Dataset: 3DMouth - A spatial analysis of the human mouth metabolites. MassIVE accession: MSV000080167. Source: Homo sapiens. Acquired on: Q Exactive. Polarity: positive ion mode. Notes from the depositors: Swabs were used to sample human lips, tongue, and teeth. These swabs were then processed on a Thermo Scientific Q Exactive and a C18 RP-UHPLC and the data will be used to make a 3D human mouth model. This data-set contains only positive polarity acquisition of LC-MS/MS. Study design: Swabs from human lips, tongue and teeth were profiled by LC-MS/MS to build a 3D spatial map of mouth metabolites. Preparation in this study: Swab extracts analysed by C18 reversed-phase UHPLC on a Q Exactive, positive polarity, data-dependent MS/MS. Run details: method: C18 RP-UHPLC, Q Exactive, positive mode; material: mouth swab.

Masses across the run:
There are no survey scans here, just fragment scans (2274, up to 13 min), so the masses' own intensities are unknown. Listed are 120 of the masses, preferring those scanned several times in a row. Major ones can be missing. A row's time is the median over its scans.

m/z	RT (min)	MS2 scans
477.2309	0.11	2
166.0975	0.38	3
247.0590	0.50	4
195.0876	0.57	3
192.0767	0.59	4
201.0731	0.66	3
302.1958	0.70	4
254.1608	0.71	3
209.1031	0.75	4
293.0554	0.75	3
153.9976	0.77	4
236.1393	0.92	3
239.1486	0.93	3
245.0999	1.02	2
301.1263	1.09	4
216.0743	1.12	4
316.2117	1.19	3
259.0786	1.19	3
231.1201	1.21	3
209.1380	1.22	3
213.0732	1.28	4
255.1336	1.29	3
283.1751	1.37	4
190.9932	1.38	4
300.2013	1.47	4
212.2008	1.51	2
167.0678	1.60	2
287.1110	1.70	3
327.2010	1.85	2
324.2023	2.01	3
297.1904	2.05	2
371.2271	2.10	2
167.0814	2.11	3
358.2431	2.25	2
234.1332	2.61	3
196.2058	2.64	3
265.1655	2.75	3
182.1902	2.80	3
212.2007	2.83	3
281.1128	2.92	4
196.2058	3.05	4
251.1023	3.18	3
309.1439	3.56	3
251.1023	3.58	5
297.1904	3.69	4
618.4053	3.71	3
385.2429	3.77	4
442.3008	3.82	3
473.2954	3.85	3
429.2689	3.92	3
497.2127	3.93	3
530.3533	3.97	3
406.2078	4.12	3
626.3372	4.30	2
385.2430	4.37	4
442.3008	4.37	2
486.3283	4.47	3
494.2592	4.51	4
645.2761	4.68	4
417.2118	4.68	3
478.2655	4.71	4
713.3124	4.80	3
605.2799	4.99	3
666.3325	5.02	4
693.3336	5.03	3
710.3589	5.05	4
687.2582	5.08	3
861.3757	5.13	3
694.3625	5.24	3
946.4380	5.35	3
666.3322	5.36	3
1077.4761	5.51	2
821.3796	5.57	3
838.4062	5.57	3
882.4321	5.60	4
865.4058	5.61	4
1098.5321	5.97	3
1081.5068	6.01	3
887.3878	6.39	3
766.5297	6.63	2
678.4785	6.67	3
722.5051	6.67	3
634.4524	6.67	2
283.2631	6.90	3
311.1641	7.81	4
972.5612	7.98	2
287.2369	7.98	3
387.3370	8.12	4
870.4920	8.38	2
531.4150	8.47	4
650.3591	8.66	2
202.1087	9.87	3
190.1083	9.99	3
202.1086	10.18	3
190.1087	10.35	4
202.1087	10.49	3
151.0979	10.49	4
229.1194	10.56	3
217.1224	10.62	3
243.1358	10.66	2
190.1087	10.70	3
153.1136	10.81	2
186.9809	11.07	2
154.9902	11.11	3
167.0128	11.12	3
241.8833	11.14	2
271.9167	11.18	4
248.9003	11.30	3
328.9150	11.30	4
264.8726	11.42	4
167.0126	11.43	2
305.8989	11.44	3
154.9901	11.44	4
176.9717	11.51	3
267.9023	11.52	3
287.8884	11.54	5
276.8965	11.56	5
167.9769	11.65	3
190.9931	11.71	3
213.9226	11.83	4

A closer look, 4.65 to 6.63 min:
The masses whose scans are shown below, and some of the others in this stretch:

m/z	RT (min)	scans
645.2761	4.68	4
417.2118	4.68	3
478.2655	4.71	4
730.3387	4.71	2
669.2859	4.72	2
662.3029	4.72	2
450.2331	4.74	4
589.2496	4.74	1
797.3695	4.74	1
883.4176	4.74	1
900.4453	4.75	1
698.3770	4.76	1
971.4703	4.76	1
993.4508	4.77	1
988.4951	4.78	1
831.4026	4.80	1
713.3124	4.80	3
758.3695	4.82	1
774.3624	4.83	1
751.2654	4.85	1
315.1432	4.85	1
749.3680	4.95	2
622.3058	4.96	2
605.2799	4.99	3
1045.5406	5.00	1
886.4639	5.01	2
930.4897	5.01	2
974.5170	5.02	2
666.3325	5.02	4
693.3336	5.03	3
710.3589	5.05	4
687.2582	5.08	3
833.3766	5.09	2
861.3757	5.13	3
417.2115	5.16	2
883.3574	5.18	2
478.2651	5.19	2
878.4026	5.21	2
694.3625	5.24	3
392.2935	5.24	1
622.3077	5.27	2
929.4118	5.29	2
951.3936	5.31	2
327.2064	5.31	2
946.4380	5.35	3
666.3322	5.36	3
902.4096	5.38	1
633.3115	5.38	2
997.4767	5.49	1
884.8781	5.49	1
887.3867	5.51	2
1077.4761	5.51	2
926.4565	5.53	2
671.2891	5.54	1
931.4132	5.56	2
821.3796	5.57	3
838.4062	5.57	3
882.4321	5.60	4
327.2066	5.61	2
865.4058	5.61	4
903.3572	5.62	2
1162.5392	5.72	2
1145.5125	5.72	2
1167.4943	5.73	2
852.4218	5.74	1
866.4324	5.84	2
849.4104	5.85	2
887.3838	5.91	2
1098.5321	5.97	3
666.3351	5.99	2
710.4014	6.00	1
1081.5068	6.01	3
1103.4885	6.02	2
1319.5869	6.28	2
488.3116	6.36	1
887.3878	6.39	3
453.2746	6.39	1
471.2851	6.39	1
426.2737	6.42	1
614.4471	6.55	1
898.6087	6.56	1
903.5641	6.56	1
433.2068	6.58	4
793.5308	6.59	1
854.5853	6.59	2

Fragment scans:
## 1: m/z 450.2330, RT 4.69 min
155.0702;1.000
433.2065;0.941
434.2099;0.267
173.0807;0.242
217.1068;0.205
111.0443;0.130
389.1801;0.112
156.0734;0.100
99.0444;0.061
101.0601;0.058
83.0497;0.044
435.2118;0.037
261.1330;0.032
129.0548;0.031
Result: [M+NH4]+ of C20H32O10, probably 1,4,7,14,17,20-hexaoxacyclohexacosane-8,13,21,26-tetrone, O=C1CCCCC(=O)OCCOCCOC(=O)CCCCC(=O)OCCOCCO1. (p = 0.74).
Ranked candidates for C20H32O10 [M+NH4]+:
  74% 1,4,7,14,17,20-hexaoxacyclohexacosane-8,13,21,26-tetrone, O=C1CCCCC(=O)OCCOCCOC(=O)CCCCC(=O)OCCOCCO1
  26% not listed
Fragment ions:
  83.0497 = C5H7O+
  99.0444 = C5H7O2+
  101.0601 = C5H9O2+
  111.0443 = C6H7O2+
  173.0807 = C8H13O4+
  217.1068 = C10H17O5+
  389.1801 = C18H29O9+ (loss of C2H7NO)
  433.2065 = C20H33O10+ (loss of NH3)

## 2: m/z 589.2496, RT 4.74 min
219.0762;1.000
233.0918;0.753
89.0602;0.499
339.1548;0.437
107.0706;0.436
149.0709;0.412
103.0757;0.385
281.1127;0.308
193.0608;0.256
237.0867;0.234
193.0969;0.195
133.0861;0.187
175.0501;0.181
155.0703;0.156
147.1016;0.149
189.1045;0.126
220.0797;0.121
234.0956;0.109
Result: Fragments with one fitting formula: 107.0706 C4H11O3+, 89.0602 C4H9O2+. Commonly read as 89.0602 (polyethylene glycol unit), though other structures fit.

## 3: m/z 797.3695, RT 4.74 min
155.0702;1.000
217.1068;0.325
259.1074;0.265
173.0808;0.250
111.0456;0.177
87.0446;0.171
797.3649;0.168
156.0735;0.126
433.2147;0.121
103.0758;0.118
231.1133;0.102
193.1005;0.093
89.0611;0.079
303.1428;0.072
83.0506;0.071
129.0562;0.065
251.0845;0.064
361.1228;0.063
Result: Fragments with one fitting formula: 103.0758 C5H11O2+, 87.0446 C4H7O2+.

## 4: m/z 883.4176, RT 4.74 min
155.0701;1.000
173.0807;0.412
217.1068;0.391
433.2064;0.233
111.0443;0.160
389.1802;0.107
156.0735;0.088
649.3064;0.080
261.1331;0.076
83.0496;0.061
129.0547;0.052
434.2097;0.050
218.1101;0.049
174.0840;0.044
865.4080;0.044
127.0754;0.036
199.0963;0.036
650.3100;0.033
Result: Best ion formula, uncertain: C40H67O21+. (p = 0.54).
Fragment ions:
  83.0496 = C5H7O+
  111.0443 = C6H7O2+
  129.0547 = C6H9O3+
  173.0807 = C8H13O4+
  217.1068 = C10H17O5+
  261.1331 = C12H21O6+
  389.1802 = C18H29O9+
  433.2064 = C20H33O10+
  649.3064 = C30H49O15+
  865.4080 = C40H65O20+ (loss of H2O)

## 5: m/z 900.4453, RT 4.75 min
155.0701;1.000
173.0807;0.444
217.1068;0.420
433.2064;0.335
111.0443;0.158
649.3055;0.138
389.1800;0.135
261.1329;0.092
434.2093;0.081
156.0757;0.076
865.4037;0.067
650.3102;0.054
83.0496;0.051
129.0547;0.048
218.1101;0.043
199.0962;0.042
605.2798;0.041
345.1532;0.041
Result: Likely formula C40H66O21 ([M+NH4]+, ion C40H70NO21+). (p = 0.85).
Fragment ions:
  83.0496 = C5H7O+
  111.0443 = C6H7O2+
  129.0547 = C6H9O3+
  173.0807 = C8H13O4+
  199.0962 = C10H15O4+
  217.1068 = C10H17O5+
  261.1329 = C12H21O6+
  345.1532 = C16H25O8+
  389.1800 = C18H29O9+
  433.2064 = C20H33O10+
  605.2798 = C28H45O14+
  649.3055 = C30H49O15+
  865.4037 = C40H65O20+ (loss of H2O + NH3)

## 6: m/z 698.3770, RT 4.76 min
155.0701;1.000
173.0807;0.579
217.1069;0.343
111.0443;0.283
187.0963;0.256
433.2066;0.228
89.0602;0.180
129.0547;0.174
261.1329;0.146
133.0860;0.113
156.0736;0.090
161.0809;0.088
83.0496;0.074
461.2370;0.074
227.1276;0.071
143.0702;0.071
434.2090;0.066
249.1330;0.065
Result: Fragments with one fitting formula: 89.0602 C4H9O2+, 83.0496 C5H7O+. Commonly read as 89.0602 (polyethylene glycol unit), though other structures fit. Ranked ion formulas (unconfirmed): C35H56NO13+, score 0.12.

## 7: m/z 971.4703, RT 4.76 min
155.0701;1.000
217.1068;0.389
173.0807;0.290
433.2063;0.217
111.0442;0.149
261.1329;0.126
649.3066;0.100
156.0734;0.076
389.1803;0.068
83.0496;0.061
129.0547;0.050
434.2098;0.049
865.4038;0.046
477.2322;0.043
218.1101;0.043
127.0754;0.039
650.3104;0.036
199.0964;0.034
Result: Best ion formula, uncertain: C44H75O23+. Another ion of the same compound would help confirm this. (p = 0.87).
Fragment ions:
  83.0496 = C5H7O+
  111.0442 = C6H7O2+
  129.0547 = C6H9O3+
  173.0807 = C8H13O4+
  217.1068 = C10H17O5+
  261.1329 = C12H21O6+
  389.1803 = C18H29O9+
  433.2063 = C20H33O10+
  477.2322 = C22H37O11+
  649.3066 = C30H49O15+
  865.4038 = C40H65O20+

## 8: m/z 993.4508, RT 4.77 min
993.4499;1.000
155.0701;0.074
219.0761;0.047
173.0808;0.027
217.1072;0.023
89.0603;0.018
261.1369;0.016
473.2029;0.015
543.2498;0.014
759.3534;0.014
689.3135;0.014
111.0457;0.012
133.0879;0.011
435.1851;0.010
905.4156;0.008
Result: Likely formula C44H74O23 ([M+Na]+, ion C44H74NaO23+). Another ion of the same compound would help confirm this. (p = 0.73).
Fragment ions:
  89.0603 = C4H9O2+
  173.0808 = C8H13O4+
  217.1072 = C10H17O5+
  759.3534 = C29H59O22+
  993.4499 = precursor

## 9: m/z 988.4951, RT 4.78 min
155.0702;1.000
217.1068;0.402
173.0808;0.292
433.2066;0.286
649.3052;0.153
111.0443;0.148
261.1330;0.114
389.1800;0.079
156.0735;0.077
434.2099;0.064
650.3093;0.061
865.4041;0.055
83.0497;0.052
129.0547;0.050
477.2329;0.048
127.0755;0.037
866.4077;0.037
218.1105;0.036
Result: Appears at about the same time as scan 8, and together they fit one molecule, C44H74O23, as [M+Na]+ there and [M+NH4]+ here. That would make the ion C44H78NO23+.
Fragment ions:
  83.0497 = C5H7O+
  111.0443 = C6H7O2+
  129.0547 = C6H9O3+
  173.0808 = C8H13O4+
  217.1068 = C10H17O5+
  261.1330 = C12H21O6+
  389.1800 = C18H29O9+
  433.2066 = C20H33O10+
  477.2329 = C22H37O11+
  649.3052 = C30H49O15+

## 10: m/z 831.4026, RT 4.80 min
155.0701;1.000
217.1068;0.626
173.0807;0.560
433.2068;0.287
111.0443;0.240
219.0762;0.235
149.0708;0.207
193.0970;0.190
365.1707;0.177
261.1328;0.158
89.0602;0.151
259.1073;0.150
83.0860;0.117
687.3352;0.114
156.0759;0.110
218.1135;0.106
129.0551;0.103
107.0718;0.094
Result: Fragments with one fitting formula: 129.0551 C6H9O3+, 89.0602 C4H9O2+, 83.0860 C6H11+. Commonly read as 89.0602 (polyethylene glycol unit), though other structures fit.

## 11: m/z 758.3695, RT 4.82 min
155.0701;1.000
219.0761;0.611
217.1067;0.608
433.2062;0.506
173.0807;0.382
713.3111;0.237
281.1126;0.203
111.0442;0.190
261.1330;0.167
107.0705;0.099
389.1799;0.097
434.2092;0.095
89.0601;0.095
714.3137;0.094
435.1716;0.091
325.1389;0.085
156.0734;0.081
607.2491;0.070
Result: Precursor loses C2H7N to 713.3111. Fragments with one fitting formula: 107.0705 C4H11O3+, 89.0601 C4H9O2+. Ranked ion formulas (unconfirmed): C35H56N3O15+, score 0.10.

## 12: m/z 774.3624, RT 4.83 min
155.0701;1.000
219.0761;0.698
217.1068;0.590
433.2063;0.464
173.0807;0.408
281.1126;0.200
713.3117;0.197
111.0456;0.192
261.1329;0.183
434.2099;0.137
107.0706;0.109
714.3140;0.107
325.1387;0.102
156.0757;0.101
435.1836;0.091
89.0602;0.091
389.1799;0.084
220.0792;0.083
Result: Fragments with one fitting formula: 107.0706 C4H11O3+, 89.0602 C4H9O2+.

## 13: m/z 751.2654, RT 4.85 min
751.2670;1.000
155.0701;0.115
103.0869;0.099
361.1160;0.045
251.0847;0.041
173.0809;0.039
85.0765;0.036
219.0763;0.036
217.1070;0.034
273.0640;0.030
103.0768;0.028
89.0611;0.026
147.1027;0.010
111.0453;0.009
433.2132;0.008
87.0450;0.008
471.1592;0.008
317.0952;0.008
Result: Fragments with one fitting formula: 147.1027 C7H15O3+, 111.0453 C6H7O2+, 103.0869 C4H11N2O+, 87.0450 C4H7O2+, 85.0765 C4H9N2+.

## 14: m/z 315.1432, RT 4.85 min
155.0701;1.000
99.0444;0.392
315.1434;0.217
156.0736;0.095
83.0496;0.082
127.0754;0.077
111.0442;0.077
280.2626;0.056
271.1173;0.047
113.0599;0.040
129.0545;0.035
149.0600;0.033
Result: Ranked ion formulas (unconfirmed): C15H23O7+, score 0.83. Top candidate: [M+H]+ of C15H22O7. Under C15H23O7+: peaks explained: 271.1173 C13H19O6+, 127.0754 C7H11O2+, 111.0442 C6H7O2+, 99.0444 C5H7O2+, 83.0496 C5H7O+.

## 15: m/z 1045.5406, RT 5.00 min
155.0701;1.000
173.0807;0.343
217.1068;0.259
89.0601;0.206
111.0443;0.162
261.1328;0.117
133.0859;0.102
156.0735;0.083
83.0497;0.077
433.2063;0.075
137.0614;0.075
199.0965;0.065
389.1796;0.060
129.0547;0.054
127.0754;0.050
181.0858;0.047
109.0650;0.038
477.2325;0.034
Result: Fragments with one fitting formula: 89.0601 C4H9O2+, 83.0497 C5H7O+. Commonly read as 89.0601 (polyethylene glycol unit), though other structures fit.

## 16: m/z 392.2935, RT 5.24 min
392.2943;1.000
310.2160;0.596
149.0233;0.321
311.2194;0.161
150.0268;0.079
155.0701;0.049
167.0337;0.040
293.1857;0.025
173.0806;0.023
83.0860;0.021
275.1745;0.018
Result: Ranked ion formulas (unconfirmed): C20H43NO4P+, score 0.12.

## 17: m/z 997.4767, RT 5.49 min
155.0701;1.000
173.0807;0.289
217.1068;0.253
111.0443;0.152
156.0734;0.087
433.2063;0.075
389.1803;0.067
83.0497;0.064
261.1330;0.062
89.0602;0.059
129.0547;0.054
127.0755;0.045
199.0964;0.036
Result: Fragments with one fitting formula: 89.0602 C4H9O2+, 83.0497 C5H7O+.

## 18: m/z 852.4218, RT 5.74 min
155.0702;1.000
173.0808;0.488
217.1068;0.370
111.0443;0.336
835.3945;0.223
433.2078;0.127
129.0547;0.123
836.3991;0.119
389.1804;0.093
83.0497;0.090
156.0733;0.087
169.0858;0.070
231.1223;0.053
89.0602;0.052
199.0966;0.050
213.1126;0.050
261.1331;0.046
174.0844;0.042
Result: Precursor loses NH3 to 835.3945. Fragments with one fitting formula: 89.0602 C4H9O2+, 83.0497 C5H7O+.

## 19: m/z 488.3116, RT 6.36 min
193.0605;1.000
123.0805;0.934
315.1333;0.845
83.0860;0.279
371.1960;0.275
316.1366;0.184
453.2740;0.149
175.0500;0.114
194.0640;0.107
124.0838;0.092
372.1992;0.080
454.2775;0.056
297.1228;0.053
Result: Likely formula C27H38N2O5 ([M+NH4]+, ion C27H42N3O5+). (p = 0.89).
Fragment ions:
  83.0860 = C6H11+
  123.0805 = C8H11O+
  175.0500 = C9H7N2O2+
  193.0605 = C9H9N2O3+
  315.1333 = C17H19N2O4+
  371.1960 = C21H27N2O4+
  453.2740 = C27H37N2O4+ (loss of H2O + NH3)

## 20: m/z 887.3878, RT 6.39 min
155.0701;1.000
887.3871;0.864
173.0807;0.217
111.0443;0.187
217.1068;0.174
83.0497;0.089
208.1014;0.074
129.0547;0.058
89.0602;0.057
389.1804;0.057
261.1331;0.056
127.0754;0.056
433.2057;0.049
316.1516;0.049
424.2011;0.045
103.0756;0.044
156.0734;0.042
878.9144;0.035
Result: Likely formula C40H64O20 ([M+Na]+, ion C40H64NaO20+). Another ion of the same compound would help confirm this. (p = 0.80).
Fragment ions:
  83.0497 = C5H7O+
  89.0602 = C4H9O2+
  103.0756 = C5H11O2+
  111.0443 = C6H7O2+
  127.0754 = C7H11O2+
  129.0547 = C6H9O3+
  173.0807 = C8H13O4+
  217.1068 = C10H17O5+
  261.1331 = C12H21O6+
  887.3871 = precursor

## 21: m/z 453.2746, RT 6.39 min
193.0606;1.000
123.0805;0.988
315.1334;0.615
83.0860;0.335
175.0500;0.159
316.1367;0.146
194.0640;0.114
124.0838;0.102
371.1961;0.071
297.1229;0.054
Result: Appears at about the same time as scan 19, and together they fit one molecule, C27H38N2O5, as [M+NH4]+ there and [M+H-H2O]+ here. The ion is then C27H37N2O4+.
Fragment ions:
  83.0860 = C6H11+
  123.0805 = C8H11O+
  175.0500 = C9H7N2O2+
  193.0606 = C9H9N2O3+
  297.1229 = C17H17N2O3+
  315.1334 = C17H19N2O4+
  371.1961 = C21H27N2O4+ (loss of C6H10)

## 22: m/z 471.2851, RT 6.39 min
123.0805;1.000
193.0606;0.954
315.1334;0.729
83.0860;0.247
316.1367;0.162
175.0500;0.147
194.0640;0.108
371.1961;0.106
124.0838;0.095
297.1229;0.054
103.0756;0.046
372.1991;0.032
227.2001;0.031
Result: Elutes with scan 19, and the two masses fit one molecule, C27H38N2O5, as [M+NH4]+ there and [M+H]+ here. That would make the ion C27H39N2O5+.
Fragment ions:
  83.0860 = C6H11+
  103.0756 = C5H11O2+
  123.0805 = C8H11O+
  175.0500 = C9H7N2O2+
  193.0606 = C9H9N2O3+
  297.1229 = C17H17N2O3+
  315.1334 = C17H19N2O4+
  371.1961 = C21H27N2O4+

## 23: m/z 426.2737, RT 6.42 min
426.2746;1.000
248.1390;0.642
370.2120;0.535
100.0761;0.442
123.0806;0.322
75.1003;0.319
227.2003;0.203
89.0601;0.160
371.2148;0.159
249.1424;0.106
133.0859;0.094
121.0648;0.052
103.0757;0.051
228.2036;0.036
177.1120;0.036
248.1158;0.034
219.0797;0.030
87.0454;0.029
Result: Best ion formula, uncertain: C25H36N3O3+. (p = 0.66).
Fragment ions:
  100.0761 = C5H10NO+
  103.0757 = C5H11O2+
  121.0648 = C8H9O+
  123.0806 = C8H11O+
  227.2003 = C14H27O2+
  248.1390 = C13H18N3O2+
  370.2120 = C21H28N3O3+ (loss of C4H8)
  426.2746 = precursor

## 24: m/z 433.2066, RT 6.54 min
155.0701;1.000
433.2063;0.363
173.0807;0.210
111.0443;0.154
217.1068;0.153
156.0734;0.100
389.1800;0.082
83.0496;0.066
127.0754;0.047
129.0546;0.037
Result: [M+H]+ of C20H32O10; best candidate, uncertain: 1,4,7,14,17,20-hexaoxacyclohexacosane-8,13,21,26-tetrone, O=C1CCCCC(=O)OCCOCCOC(=O)CCCCC(=O)OCCOCCO1. (p = 0.67). Likely class: Carboxylic acids and derivatives.
Ranked candidates for C20H32O10 [M+H]+:
  67% 1,4,7,14,17,20-hexaoxacyclohexacosane-8,13,21,26-tetrone, O=C1CCCCC(=O)OCCOCCOC(=O)CCCCC(=O)OCCOCCO1
  33% not listed
Fragment ions:
  83.0496 = C5H7O+
  111.0443 = C6H7O2+
  127.0754 = C7H11O2+
  173.0807 = C8H13O4+
  217.1068 = C10H17O5+
  389.1800 = C18H29O9+ (loss of C2H4O)
  433.2063 = precursor

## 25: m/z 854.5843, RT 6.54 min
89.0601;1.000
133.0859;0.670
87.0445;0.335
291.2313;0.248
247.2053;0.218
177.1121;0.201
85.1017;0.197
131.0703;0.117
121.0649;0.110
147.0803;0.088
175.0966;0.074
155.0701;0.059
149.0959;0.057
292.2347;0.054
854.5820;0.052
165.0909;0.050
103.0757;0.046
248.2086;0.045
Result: Tentatively CCCCCCCCCc1ccc(OCCOCCOCCOCCOCCOCCOCCOCCOCCOCCOCCOCCOCCOCCO)cc1 or a related isomer (C43H80O15, [M+NH4]+). (p = 0.52).
Ranked candidates for C43H80O15 [M+NH4]+:
  33% CCCCCCCCCc1ccc(OCCOCCOCCOCCOCCOCCOCCOCCOCCOCCOCCOCCOCCOCCO)cc1
  6% CCC(C)CCC(CC)c1ccc(OCCOCCOCCOCCOCCOCCOCCOCCOCCOCCOCCOCCOCCOCCO)cc1
  4% CCCCCCC(C)(C)c1ccc(OCCOCCOCCOCCOCCOCCOCCOCCOCCOCCOCCOCCOCCOCCO)cc1
  57% not listed
Fragment ions:
  85.1017 = C6H13+
  87.0445 = C4H7O2+
  89.0601 = C4H9O2+
  103.0757 = C5H11O2+
  121.0649 = C8H9O+
  131.0703 = C6H11O3+
  147.0803 = C10H11O+
  149.0959 = C10H13O+
  165.0909 = C10H13O2+
  175.0966 = C8H15O4+
  177.1121 = C8H17O4+
  247.2053 = C17H27O+
  291.2313 = C19H31O2+
  854.5820 = precursor

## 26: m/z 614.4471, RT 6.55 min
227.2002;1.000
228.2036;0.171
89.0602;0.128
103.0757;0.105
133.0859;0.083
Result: Tentatively CCCCCCCCCCCC(=O)OCCOCCOCCOCCOCCOCCOCCOCCOCCO or a related isomer (C30H60O11, [M+NH4]+). (p = 0.60). Likely class: Fatty Acyls.
Fragment ions:
  89.0602 = C4H9O2+
  103.0757 = C5H11O2+
  227.2002 = C14H27O2+

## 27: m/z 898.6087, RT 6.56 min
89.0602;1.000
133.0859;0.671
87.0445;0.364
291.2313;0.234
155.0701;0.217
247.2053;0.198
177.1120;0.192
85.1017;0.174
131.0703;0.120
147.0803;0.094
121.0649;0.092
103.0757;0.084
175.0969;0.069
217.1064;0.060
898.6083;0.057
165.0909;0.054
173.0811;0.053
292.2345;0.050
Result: Tentatively CCCCCCCCCc1ccc(OCCOCCOCCOCCOCCOCCOCCOCCOCCOCCOCCOCCOCCOCCOCCO)cc1 or a related isomer (C45H84O16, [M+NH4]+). (p = 0.52).
Ranked candidates for C45H84O16 [M+NH4]+:
  39% CCCCCCCCCc1ccc(OCCOCCOCCOCCOCCOCCOCCOCCOCCOCCOCCOCCOCCOCCOCCO)cc1
  4% CCC(C)CCC(CC)c1ccc(OCCOCCOCCOCCOCCOCCOCCOCCOCCOCCOCCOCCOCCOCCOCCO)cc1
  57% not listed
Fragment ions:
  85.1017 = C6H13+
  87.0445 = C4H7O2+
  89.0602 = C4H9O2+
  103.0757 = C5H11O2+
  121.0649 = C8H9O+
  131.0703 = C6H11O3+
  147.0803 = C10H11O+
  165.0909 = C10H13O2+
  173.0811 = C8H13O4+
  175.0969 = C8H15O4+
  177.1120 = C8H17O4+
  217.1064 = C10H17O5+
  247.2053 = C17H27O+
  291.2313 = C19H31O2+
  898.6083 = precursor

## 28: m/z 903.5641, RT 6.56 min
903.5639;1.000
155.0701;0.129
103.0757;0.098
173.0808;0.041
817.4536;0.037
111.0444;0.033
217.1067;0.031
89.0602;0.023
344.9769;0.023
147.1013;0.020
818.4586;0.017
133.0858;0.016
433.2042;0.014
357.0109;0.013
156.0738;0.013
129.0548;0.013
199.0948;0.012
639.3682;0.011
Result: Comes out with scan 27, and the two masses fit one molecule, C45H84O16, as [M+NH4]+ there and [M+Na]+ here. Tentatively CCCCCCCCCc1ccc(OCCOCCOCCOCCOCCOCCOCCOCCOCCOCCOCCOCCOCCOCCOCCO)cc1 or a related isomer (C45H84O16, [M+Na]+). Another ion of the same compound would help confirm this. (p = 0.50).
Fragment ions:
  89.0602 = C4H9O2+
  103.0757 = C5H11O2+
  111.0444 = C6H7O2+
  129.0548 = C6H9O3+
  147.1013 = C7H15O3+
  173.0808 = C8H13O4+
  199.0948 = C8H16NaO4+
  217.1067 = C10H17O5+
  817.4536 = C39H70NaO16+ (loss of C6H14)
  903.5639 = precursor

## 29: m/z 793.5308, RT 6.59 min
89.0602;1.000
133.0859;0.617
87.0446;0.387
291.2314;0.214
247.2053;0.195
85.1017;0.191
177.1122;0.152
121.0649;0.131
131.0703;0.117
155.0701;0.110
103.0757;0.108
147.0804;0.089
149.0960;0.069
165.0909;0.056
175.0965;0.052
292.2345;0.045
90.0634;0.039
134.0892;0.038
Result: Tentatively CCCCCCCCCc1ccc(OCCOCCOCCOCCOCCOCCOCCOCCOCCOCCOCCOCCOCCO)cc1 or a related isomer (C41H76O14, [M+H]+). (p = 0.52).
Ranked candidates for C41H76O14 [M+H]+:
  31% CCCCCCCCCc1ccc(OCCOCCOCCOCCOCCOCCOCCOCCOCCOCCOCCOCCOCCO)cc1
  5% CCC(C)CCC(CC)c1ccc(OCCOCCOCCOCCOCCOCCOCCOCCOCCOCCOCCOCCOCCO)cc1
  3% CCCCCCC(C)(C)c1ccc(OCCOCCOCCOCCOCCOCCOCCOCCOCCOCCOCCOCCOCCO)cc1
  61% not listed
Fragment ions:
  85.1017 = C6H13+
  87.0446 = C4H7O2+
  89.0602 = C4H9O2+
  103.0757 = C5H11O2+
  121.0649 = C8H9O+
  131.0703 = C6H11O3+
  147.0804 = C10H11O+
  149.0960 = C10H13O+
  165.0909 = C10H13O2+
  175.0965 = C8H15O4+
  177.1122 = C8H17O4+
  247.2053 = C17H27O+
  291.2314 = C19H31O2+

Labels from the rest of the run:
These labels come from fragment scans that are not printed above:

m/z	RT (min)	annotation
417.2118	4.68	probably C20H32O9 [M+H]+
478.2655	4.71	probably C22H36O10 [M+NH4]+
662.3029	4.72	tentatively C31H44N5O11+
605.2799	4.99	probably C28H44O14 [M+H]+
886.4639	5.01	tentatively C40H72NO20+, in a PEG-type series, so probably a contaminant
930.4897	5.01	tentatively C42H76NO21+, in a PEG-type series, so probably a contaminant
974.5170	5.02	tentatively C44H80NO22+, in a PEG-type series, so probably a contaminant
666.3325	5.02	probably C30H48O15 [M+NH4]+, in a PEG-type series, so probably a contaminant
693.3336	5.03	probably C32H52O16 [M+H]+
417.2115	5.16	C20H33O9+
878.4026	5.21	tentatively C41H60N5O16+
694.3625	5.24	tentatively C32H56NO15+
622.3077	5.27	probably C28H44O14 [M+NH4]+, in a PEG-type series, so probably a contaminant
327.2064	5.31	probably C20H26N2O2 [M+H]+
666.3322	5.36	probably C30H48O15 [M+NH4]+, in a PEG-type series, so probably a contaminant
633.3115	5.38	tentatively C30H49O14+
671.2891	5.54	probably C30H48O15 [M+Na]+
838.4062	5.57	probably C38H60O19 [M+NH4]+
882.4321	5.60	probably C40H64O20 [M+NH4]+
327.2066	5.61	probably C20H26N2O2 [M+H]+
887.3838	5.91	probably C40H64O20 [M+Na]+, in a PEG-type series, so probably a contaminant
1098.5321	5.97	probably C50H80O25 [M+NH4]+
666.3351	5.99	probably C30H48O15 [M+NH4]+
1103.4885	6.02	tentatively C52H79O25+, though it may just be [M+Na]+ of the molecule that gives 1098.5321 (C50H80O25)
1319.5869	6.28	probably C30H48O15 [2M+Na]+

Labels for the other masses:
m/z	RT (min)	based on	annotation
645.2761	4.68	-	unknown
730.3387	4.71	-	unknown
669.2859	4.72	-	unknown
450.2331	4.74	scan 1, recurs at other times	likely 1,4,7,14,17,20-hexaoxacyclohexacosane-8,13,21,26-tetrone, C20H32O10 [M+NH4]+, usually a lab contaminant (perhaps background, or a peak's tail)
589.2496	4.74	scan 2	unknown
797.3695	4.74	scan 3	unknown
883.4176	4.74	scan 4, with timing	probably [M+H]+ of the molecule that gives 900.4453 (C40H66O21)
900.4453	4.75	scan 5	probably C40H66O21 [M+NH4]+
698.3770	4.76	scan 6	unknown
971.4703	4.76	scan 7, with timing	probably [M+H]+ of the molecule that gives 988.4951 (C44H74O23)
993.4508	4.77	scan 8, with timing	probably [M+Na]+ of the molecule that gives 988.4951 (C44H74O23)
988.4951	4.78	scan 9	probably C44H74O23 [M+NH4]+
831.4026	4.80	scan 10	unknown
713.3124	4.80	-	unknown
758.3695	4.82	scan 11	unknown
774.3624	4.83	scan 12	unknown
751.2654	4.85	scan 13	unknown
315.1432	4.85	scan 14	unknown
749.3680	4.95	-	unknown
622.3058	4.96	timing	probably [M+NH4]+ of the molecule that gives 605.2799 (C28H44O14)
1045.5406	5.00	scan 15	unknown
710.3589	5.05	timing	probably [M+NH4]+ of the molecule that gives 693.3336 (C32H52O16)
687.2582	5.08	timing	probably [M+K]+ of the molecule that gives 666.3325 (C30H48O15), in a PEG-type series, so probably a contaminant
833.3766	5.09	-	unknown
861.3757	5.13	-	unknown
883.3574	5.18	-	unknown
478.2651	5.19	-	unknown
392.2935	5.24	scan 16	unknown
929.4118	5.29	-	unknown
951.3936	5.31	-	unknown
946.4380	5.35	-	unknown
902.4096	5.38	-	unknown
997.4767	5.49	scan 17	unknown
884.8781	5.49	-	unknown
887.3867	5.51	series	probably an ethoxylated polymer, one of a series 44.026 Da apart in neutral mass
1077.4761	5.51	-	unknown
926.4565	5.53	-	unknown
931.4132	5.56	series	probably an ethoxylated polymer, one of a series 44.026 Da apart in neutral mass
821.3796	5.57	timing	probably [M+H]+ of the molecule that gives 838.4062 (C38H60O19)
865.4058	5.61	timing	probably [M+H]+ of the molecule that gives 882.4321 (C40H64O20)
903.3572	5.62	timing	probably [M+K]+ of the molecule that gives 882.4321 (C40H64O20)
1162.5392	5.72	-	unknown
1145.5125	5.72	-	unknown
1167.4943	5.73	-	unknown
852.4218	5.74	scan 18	unknown
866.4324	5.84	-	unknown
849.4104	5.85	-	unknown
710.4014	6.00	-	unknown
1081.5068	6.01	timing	probably [M+H]+ of the molecule that gives 1098.5321 (C50H80O25)
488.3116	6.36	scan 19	probably C27H38N2O5 [M+NH4]+
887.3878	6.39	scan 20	probably C40H64O20 [M+Na]+
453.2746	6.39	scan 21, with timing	probably [M+H-H2O]+ of the molecule that gives 488.3116 (C27H38N2O5)
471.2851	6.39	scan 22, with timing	probably [M+H]+ of the molecule that gives 488.3116 (C27H38N2O5)
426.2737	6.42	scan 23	tentatively C25H36N3O3+
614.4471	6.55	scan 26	tentatively CCCCCCCCCCCC(=O)OCCOCCOCCOCCOCCOCCOCCOCCOCCO or an isomer, C30H60O11 [M+NH4]+, usually a lab contaminant
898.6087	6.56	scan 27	tentatively CCCCCCCCCc1ccc(OCCOCCOCCOCCOCCOCCOCCOCCOCCOCCOCCOCCOCCOCCOCCO)cc1 or an isomer, C45H84O16 [M+NH4]+, usually a lab contaminant
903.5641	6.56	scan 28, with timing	probably [M+Na]+ of the molecule that gives 898.6087 (C45H84O16), usually a lab contaminant
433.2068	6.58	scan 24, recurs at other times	tentatively 1,4,7,14,17,20-hexaoxacyclohexacosane-8,13,21,26-tetrone, C20H32O10 [M+H]+, usually a lab contaminant (perhaps background, or a peak's tail)
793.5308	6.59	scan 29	tentatively CCCCCCCCCc1ccc(OCCOCCOCCOCCOCCOCCOCCOCCOCCOCCOCCOCCOCCO)cc1 or an isomer, C41H76O14 [M+H]+, usually a lab contaminant
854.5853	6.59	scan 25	tentatively CCCCCCCCCc1ccc(OCCOCCOCCOCCOCCOCCOCCOCCOCCOCCOCCOCCOCCOCCO)cc1 or an isomer, C43H80O15 [M+NH4]+, usually a lab contaminant

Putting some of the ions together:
- At 4.75 min, 2 masses probably come from one molecule, C40H66O21: 900.4453 [M+NH4]+ and 883.4176 [M+H]+.
- At 4.78 min, 3 masses probably come from one molecule, C44H74O23: 988.4951 [M+NH4]+, 971.4703 [M+H]+ and 993.4508 [M+Na]+.
- At 4.99 min, 2 masses probably come from one molecule, C28H44O14: 605.2799 [M+H]+ and 622.3058 [M+NH4]+.
- At 5.02 min, 2 masses probably come from one molecule, C30H48O15, in a PEG-type series, so probably a contaminant: 666.3325 [M+NH4]+ and 687.2582 [M+K]+.
- At 5.03 min, 2 masses probably come from one molecule, C32H52O16: 693.3336 [M+H]+ and 710.3589 [M+NH4]+.
- At 5.57 min, 2 masses probably come from one molecule, C38H60O19: 838.4062 [M+NH4]+ and 821.3796 [M+H]+.
- At 5.60 min, 3 masses probably come from one molecule, C40H64O20: 882.4321 [M+NH4]+, 865.4058 [M+H]+ and 903.3572 [M+K]+.
- At 5.97 min, 2 masses probably come from one molecule, C50H80O25: 1098.5321 [M+NH4]+ and 1081.5068 [M+H]+.
- At 6.36 min, 3 masses probably come from one molecule, C27H38N2O5: 488.3116 [M+NH4]+, 471.2851 [M+H]+ and 453.2746 [M+H-H2O]+.
- At 6.56 min, 2 masses probably come from one molecule, tentatively CCCCCCCCCc1ccc(OCCOCCOCCOCCOCCOCCOCCOCCOCCOCCOCCOCCOCCOCCOCCO)cc1 or an isomer (C45H84O16), usually a lab contaminant: 898.6087 [M+NH4]+ and 903.5641 [M+Na]+.